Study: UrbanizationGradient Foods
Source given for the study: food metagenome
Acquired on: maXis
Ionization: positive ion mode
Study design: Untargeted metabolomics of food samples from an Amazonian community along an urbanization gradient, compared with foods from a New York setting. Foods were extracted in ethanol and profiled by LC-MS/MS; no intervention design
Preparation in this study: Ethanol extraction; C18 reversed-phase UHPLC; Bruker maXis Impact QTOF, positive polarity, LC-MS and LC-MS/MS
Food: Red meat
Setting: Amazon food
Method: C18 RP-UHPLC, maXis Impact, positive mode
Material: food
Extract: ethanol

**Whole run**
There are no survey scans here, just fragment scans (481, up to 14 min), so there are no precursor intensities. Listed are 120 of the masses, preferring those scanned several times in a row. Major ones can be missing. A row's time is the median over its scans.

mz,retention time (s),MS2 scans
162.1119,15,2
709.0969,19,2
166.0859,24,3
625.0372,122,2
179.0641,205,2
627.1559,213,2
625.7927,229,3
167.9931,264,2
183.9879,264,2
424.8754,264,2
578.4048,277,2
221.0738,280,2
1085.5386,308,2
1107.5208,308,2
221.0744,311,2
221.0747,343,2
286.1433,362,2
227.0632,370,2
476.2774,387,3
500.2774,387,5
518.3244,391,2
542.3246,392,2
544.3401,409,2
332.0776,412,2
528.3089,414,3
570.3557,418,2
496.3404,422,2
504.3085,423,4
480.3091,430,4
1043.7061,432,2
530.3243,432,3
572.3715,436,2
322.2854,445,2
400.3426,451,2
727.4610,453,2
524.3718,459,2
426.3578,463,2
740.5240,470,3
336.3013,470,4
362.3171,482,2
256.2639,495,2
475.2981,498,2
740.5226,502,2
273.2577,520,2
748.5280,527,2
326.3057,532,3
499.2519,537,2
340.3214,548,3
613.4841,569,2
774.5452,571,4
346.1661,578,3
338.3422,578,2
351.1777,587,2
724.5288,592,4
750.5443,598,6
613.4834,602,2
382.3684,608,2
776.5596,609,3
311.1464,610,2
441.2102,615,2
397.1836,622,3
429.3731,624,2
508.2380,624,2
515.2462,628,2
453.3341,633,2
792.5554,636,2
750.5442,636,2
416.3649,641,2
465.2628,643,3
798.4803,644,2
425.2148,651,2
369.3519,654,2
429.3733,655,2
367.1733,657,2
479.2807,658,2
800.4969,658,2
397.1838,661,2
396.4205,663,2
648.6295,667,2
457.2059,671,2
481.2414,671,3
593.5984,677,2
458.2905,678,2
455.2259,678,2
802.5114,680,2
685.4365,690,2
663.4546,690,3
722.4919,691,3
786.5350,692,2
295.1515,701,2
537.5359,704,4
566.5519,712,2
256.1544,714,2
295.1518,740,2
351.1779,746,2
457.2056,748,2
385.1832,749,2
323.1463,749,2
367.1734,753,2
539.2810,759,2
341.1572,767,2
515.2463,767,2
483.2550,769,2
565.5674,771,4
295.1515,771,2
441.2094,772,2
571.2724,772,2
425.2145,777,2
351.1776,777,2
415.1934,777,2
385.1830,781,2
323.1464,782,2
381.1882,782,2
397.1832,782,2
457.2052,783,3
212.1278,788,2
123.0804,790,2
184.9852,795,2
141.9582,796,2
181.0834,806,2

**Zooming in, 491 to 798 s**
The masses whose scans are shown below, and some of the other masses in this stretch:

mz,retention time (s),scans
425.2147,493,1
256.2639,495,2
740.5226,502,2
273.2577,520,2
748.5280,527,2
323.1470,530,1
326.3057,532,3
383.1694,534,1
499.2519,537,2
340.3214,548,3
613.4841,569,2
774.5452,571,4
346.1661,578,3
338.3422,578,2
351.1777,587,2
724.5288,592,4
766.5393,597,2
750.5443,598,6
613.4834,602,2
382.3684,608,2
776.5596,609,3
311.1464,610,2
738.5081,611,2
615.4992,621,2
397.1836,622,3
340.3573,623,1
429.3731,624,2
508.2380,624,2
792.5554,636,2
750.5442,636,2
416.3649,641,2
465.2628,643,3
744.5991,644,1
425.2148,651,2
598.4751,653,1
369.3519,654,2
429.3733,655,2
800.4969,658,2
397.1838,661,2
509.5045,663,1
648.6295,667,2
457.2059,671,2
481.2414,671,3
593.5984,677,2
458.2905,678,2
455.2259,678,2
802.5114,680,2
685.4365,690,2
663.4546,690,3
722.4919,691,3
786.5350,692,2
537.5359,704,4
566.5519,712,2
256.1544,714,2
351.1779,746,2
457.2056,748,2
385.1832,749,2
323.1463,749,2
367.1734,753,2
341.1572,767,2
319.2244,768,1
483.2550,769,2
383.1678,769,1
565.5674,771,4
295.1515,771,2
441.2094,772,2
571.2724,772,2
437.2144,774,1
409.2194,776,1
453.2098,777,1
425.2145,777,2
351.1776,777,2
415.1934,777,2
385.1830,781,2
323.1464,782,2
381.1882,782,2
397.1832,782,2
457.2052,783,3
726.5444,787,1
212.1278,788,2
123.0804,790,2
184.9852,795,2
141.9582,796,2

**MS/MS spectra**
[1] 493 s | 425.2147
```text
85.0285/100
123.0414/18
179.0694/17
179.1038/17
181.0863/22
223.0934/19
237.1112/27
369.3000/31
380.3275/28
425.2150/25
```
Ion formula probably C20H34NaO8+. The call may need more than this one scan. (p = 0.68).
Peaks: 85.0285 = C4H5O2+ | 179.0694 = C10H11O3+ | 179.1038 = C9H16NaO2+ | 181.0863 = C10H13O3+ | 223.0934 = C10H16NaO4+ | 425.2150 = precursor

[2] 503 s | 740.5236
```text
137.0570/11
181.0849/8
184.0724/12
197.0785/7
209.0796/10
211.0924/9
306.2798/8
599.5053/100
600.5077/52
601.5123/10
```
Ion formula C41H75NO8P+; adduct and structure open. (p = 0.98).
Peaks: 181.0849 = C10H13O3+ | 184.0724 = C5H15NO4P+ | 306.2798 = C20H36NO+ | 599.5053 = C39H67O4+ | 600.5077 = C35H71NO4P+

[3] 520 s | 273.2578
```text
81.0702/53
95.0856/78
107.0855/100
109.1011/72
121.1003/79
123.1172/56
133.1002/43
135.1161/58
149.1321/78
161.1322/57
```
Ion formula C20H33+; adduct and structure open. (p = 1.00).
Peaks: 81.0702 = C6H9+ | 95.0856 = C7H11+ | 107.0855 = C8H11+ | 109.1011 = C8H13+ | 121.1003 = C9H13+ | 123.1172 = C9H15+ | 133.1002 = C10H13+ | 135.1161 = C10H15+ | 149.1321 = C11H17+ | 161.1322 = C12H17+

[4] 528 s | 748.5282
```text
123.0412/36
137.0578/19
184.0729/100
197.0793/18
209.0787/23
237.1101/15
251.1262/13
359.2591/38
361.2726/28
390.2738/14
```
Ion formula C43H75NO7P+; adduct and structure open. (p = 0.93). Likely class: Glycerophospholipids.
Peaks: 184.0729 = C5H15NO4P+ | 251.1262 = C14H19O4+ | 359.2591 = C23H35O3+ | 361.2726 = C23H37O3+

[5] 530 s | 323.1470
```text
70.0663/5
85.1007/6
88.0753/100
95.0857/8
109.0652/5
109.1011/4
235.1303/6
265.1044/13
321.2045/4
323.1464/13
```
Ion formula probably C15H24NaO6+. The call may need more than this one scan. Some main peaks are unassigned, so the spectrum may be mixed.

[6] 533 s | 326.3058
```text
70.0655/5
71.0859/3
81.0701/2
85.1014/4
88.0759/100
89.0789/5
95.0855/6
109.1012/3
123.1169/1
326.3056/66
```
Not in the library, but it fragments like Ala-C16:0 (CCCCCCCCCCCCCCCC(=O)NC(C)C(=O)O) offset by -1.9793 = +CH2 -O. Likely C20H39NO2, observed as [M+H]+. The formula is firmer than the structure.
Peaks: 81.0701 = C6H9+ | 85.1014 = C6H13+ | 88.0759 = C4H10NO+ | 95.0855 = C7H11+ | 109.1012 = C8H13+ | 123.1169 = C9H15+ | 326.3056 = precursor

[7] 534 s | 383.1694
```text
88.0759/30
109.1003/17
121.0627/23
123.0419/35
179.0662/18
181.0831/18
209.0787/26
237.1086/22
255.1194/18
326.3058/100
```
Ion formula probably C19H27O8+. The call may need more than this one scan. Some main peaks are unassigned, so the spectrum may be mixed.

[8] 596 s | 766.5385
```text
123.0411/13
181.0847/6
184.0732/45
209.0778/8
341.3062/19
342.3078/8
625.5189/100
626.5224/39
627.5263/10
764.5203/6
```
Ion formula C43H77NO8P+; adduct and structure open. (p = 0.99).
Peaks: 181.0847 = C10H13O3+ | 184.0732 = C5H15NO4P+ | 341.3062 = C21H41O3+ | 625.5189 = C41H69O4+

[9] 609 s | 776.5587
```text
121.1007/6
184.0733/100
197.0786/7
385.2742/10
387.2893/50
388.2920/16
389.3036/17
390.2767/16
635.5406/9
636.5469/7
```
Ion formula C45H79NO7P+; adduct and structure open. (p = 0.92).
Peaks: 121.1007 = C9H13+ | 184.0733 = C5H15NO4P+ | 385.2742 = C25H37O3+ | 387.2893 = C25H39O3+ | 389.3036 = C25H41O3+ | 635.5406 = C43H71O3+ | 636.5469 = C39H75NO3P+

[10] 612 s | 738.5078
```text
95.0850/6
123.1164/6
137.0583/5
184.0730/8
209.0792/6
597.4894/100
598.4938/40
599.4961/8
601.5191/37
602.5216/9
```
Ion formula C41H73NO8P+; adduct and structure open. (p = 0.99). Likely class: Glycerophospholipids.
Peaks: 95.0850 = C7H11+ | 123.1164 = C9H15+ | 184.0730 = C5H15NO4P+ | 597.4894 = C39H65O4+ | 601.5191 = C39H69O4+

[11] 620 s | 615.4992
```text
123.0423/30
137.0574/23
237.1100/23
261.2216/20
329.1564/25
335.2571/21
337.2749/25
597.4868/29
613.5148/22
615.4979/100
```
Ion formula C39H67O5+; adduct and structure open.

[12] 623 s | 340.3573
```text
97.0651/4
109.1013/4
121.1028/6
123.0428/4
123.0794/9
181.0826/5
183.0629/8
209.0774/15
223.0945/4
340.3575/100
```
Small ions: 109.1013 C8H13+, 97.0651 C6H9O+.

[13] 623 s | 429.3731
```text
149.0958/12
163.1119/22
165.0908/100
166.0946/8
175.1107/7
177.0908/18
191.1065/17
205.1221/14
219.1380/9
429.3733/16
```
Ion C29H49O2+, likely [M+H]+ of C29H48O2; structure open. (p = 0.72).
Peaks: 149.0958 = C10H13O+ | 163.1119 = C11H15O+ | 165.0908 = C10H13O2+ | 175.1107 = C12H15O+ | 177.0908 = C11H13O2+ | 191.1065 = C12H15O2+ | 205.1221 = C13H17O2+ | 219.1380 = C14H19O2+ | 429.3733 = precursor

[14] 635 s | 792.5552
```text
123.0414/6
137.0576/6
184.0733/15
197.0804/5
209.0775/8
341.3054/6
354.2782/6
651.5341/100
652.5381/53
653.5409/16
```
Ion formula C45H79NO8P+; adduct and structure open. (p = 1.00).
Peaks: 184.0733 = C5H15NO4P+ | 197.0804 = C10H13O4+ | 341.3054 = C21H41O3+ | 354.2782 = C24H36NO+ | 651.5341 = C43H71O4+

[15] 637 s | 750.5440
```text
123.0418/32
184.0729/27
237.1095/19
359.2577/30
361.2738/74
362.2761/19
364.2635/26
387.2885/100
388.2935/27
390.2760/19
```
Ion formula C43H77NO7P+; adduct and structure open. (p = 0.98). Likely class: Glycerophospholipids.
Peaks: 184.0729 = C5H15NO4P+ | 359.2577 = C23H35O3+ | 361.2738 = C23H37O3+ | 364.2635 = C25H34NO+ | 387.2885 = C25H39O3+ | 390.2760 = C20H41NO4P+

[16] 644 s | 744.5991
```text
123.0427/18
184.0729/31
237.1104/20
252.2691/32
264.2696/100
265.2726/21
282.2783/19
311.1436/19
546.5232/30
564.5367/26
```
Mass differences fit C6H12O6 to 564.5367.

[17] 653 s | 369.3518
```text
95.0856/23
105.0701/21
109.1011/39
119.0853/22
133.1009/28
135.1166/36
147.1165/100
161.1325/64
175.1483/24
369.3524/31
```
Ion formula C27H45+; adduct and structure open. (p = 1.00). Likely class: Steroids and steroid derivatives.
Peaks: 95.0856 = C7H11+ | 105.0701 = C8H9+ | 109.1011 = C8H13+ | 119.0853 = C9H11+ | 133.1009 = C10H13+ | 135.1166 = C10H15+ | 147.1165 = C11H15+ | 161.1325 = C12H17+ | 175.1483 = C13H19+ | 369.3524 = precursor

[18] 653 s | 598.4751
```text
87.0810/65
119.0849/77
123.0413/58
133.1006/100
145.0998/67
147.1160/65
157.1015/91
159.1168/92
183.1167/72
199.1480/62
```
Small ions: 159.1168 C12H15+, 157.1015 C12H13+, 147.1160 C11H15+, 133.1006 C10H13+, 119.0849 C9H11+, 87.0810 C5H11O+. Tentative formulas, best first: C38H65NO2P+ 0.08.

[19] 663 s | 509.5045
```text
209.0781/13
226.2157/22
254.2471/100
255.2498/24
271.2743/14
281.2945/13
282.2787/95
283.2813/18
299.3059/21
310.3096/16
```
Ion C32H65N2O2+, likely [M+H]+ of C32H64N2O2; structure open. (p = 0.93).
Peaks: 226.2157 = C14H28NO+ | 254.2471 = C16H32NO+ | 271.2743 = C16H35N2O+ | 281.2945 = C18H37N2+ | 282.2787 = C18H36NO+ | 299.3059 = C18H39N2O+ | 310.3096 = C20H40NO+

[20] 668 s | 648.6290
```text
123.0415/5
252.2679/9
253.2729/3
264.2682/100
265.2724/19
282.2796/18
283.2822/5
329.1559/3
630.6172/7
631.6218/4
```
Level 3: Cer 18:1;O2/24:1 | C42H81NO3 | [M+H]+. Double-bond positions are not determined.
Peaks: 252.2679 = C17H34N+ | 264.2682 = C18H34N+ | 282.2796 = C18H36NO+ | 630.6172 = C42H80NO2+ loss of H2O

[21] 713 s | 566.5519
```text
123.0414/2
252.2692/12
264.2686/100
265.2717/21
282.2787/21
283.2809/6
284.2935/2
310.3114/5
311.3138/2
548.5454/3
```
Cer 18:1;O2/18:0, C36H71NO3, [M+H]+; ceramide by its class-specific fragments. Double-bond positions are not determined.
Peaks: 252.2692 = C17H34N+ | 264.2686 = C18H34N+ | 282.2787 = C18H36NO+ | 310.3114 = C20H40NO+

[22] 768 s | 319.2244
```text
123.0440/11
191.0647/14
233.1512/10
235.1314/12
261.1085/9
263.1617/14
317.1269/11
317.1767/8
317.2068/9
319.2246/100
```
Ion formula probably C18H32NaO3+.

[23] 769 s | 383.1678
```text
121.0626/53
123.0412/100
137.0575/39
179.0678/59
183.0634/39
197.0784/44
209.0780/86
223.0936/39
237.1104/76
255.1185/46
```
Ion C17H28NaO8+, likely [M+Na]+ of C17H28O8; structure open. (p = 0.88).
Peaks: 121.0626 = C6H10NaO+ | 179.0678 = C8H12NaO3+ | 183.0634 = C7H12NaO4+ | 197.0784 = C8H14NaO4+ | 223.0936 = C10H16NaO4+

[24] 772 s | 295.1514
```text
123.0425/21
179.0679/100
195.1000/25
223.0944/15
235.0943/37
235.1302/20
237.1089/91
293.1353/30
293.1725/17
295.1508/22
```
Ion formula probably C14H24NaO5+. (p = 0.80).
Chance of each structure for C14H24O5 [M+Na]+: 1,2-bis[(4S)-2,2-dimethyl-1,3-dioxolan-4-yl]but-3-en-2-ol, C=CC(O)(CC1COC(C)(C)O1)C1COC(C)(C)O1 (0.16) | not listed (0.84)
Peaks: 179.0679 = C8H12NaO3+ | 223.0944 = C10H16NaO4+ loss of C4H8O | 235.0943 = C11H16NaO4+ loss of C3H8O | 235.1302 = C12H20NaO3+ loss of C2H4O2 | 295.1508 = precursor

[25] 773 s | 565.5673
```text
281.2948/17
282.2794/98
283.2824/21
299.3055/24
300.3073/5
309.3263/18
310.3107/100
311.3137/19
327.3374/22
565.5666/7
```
Likely N-[2-(hexadecanoylamino)ethyl]octadecanamide, CCCCCCCCCCCCCCCCCC(=O)NCCNC(=O)CCCCCCCCCCCCCCC or a close isomer (C36H72N2O2, [M+H]+). (p = 0.72).
Peaks: 281.2948 = C18H37N2+ | 282.2794 = C18H36NO+ | 299.3055 = C18H39N2O+ | 309.3263 = C20H41N2+ | 310.3107 = C20H40NO+ | 327.3374 = C20H43N2O+ | 565.5666 = precursor

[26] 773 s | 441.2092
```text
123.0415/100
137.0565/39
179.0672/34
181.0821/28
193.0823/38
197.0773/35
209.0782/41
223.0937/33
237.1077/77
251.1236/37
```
Unknown.

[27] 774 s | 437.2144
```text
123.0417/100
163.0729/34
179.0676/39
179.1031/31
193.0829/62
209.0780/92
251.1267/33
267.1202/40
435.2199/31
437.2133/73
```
Tentative formulas, best first: C21H34NaO8+ 0.15.

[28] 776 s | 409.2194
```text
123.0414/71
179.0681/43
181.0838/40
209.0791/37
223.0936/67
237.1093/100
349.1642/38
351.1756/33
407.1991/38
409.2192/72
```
Ion formula probably C20H34NaO7+. The call may need more than this one scan. (p = 0.57).
Peaks: 179.0681 = C8H12NaO3+ | 181.0838 = C8H14NaO3+ | 223.0936 = C10H16NaO4+ | 351.1756 = C17H28NaO6+ loss of C3H6O | 409.2192 = precursor

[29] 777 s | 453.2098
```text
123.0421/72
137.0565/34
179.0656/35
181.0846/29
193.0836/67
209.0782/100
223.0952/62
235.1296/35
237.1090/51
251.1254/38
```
Ion C21H34NaO9+, likely [M+Na]+ of C21H34O9; structure open. (p = 0.75).
Peaks: 193.0836 = C9H14NaO3+ | 223.0952 = C12H15O4+ | 235.1296 = C12H20NaO3+ | 251.1254 = C12H20NaO4+

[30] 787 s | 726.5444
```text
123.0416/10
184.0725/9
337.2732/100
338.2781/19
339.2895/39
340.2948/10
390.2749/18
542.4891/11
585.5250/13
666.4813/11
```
Ion formula C41H77NO7P+; adduct and structure open. (p = 0.98). Likely class: Glycerophospholipids.
Peaks: 184.0725 = C5H15NO4P+ | 337.2732 = C21H37O3+ | 339.2895 = C21H39O3+ | 390.2749 = C20H41NO4P+ | 585.5250 = C39H69O3+

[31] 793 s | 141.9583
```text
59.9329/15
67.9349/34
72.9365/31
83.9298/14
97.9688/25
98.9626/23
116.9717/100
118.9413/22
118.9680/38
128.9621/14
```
Reads as inorganic or metal-containing ion. (p = 0.80)

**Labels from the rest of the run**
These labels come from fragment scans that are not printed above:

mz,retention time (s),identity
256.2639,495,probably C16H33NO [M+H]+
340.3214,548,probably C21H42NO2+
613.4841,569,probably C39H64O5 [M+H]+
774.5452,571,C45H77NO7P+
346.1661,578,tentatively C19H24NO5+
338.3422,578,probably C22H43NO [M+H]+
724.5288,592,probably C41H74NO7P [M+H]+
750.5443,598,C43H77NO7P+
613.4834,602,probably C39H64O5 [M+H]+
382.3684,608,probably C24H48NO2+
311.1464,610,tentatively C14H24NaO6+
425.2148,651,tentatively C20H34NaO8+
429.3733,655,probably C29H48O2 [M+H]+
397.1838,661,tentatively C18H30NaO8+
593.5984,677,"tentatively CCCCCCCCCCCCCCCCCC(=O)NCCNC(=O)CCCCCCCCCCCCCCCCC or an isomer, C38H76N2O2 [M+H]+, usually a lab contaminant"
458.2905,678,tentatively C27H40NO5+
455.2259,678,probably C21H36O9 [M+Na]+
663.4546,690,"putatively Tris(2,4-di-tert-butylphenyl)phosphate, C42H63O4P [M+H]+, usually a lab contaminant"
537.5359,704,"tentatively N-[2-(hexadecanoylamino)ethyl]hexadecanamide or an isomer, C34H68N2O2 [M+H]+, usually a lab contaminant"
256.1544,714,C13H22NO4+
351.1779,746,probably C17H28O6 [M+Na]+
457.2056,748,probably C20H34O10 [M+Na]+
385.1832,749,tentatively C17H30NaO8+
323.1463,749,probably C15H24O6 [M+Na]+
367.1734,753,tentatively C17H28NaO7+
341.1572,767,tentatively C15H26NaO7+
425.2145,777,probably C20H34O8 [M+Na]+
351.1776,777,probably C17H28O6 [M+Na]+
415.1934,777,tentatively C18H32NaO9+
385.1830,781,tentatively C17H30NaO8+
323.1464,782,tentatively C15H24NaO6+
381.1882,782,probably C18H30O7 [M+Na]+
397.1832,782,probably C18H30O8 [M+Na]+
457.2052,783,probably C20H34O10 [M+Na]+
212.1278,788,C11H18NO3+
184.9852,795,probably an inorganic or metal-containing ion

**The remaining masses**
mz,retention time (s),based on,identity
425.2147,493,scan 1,tentatively C20H34NaO8+
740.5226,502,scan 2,C41H75NO8P+
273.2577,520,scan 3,C20H33+
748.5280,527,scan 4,C43H75NO7P+
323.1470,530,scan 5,tentatively C15H24NaO6+ (the spectrum may be mixed)
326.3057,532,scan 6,probably C20H39NO2 [M+H]+
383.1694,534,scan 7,tentatively C19H27O8+ (the spectrum may be mixed)
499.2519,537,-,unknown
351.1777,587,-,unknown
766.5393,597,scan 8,C43H77NO8P+
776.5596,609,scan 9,C45H79NO7P+
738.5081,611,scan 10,C41H73NO8P+
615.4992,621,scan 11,probably C39H67O5+
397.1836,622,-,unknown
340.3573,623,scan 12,unknown
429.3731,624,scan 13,probably C29H48O2 [M+H]+
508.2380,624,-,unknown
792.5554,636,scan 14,C45H79NO8P+
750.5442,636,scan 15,C43H77NO7P+
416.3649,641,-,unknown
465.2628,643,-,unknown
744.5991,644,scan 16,unknown
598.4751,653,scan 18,unknown
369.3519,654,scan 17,C27H45+
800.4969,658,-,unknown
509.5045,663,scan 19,probably C32H64N2O2 [M+H]+
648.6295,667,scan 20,"Cer 18:1;O2/24:1, C42H81NO3 [M+H]+"
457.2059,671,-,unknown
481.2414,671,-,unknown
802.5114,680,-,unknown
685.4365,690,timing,"probably [M+Na]+ of the molecule that gives 663.4546 (putatively Tris(2,4-di-tert-butylphenyl)phosphate), usually a lab contaminant"
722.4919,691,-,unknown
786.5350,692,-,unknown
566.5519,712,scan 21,"Cer 18:1;O2/18:0, C36H71NO3 [M+H]+"
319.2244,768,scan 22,tentatively C18H32NaO3+
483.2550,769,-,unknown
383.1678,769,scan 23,probably C17H28O8 [M+Na]+
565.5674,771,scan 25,"likely N-[2-(hexadecanoylamino)ethyl]octadecanamide or an isomer, C36H72N2O2 [M+H]+, usually a lab contaminant"
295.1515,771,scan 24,tentatively C14H24NaO5+
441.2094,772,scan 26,unknown
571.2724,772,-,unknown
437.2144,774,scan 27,unknown
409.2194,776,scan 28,tentatively C20H34NaO7+
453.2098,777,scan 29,probably C21H34O9 [M+Na]+
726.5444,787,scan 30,C41H77NO7P+
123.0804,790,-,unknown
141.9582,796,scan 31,probably an inorganic or metal-containing ion

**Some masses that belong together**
- At 690 s, 2 masses probably come from one molecule, putatively Tris(2,4-di-tert-butylphenyl)phosphate (C42H63O4P), usually a lab contaminant: 663.4546 [M+H]+ and 685.4365 [M+Na]+.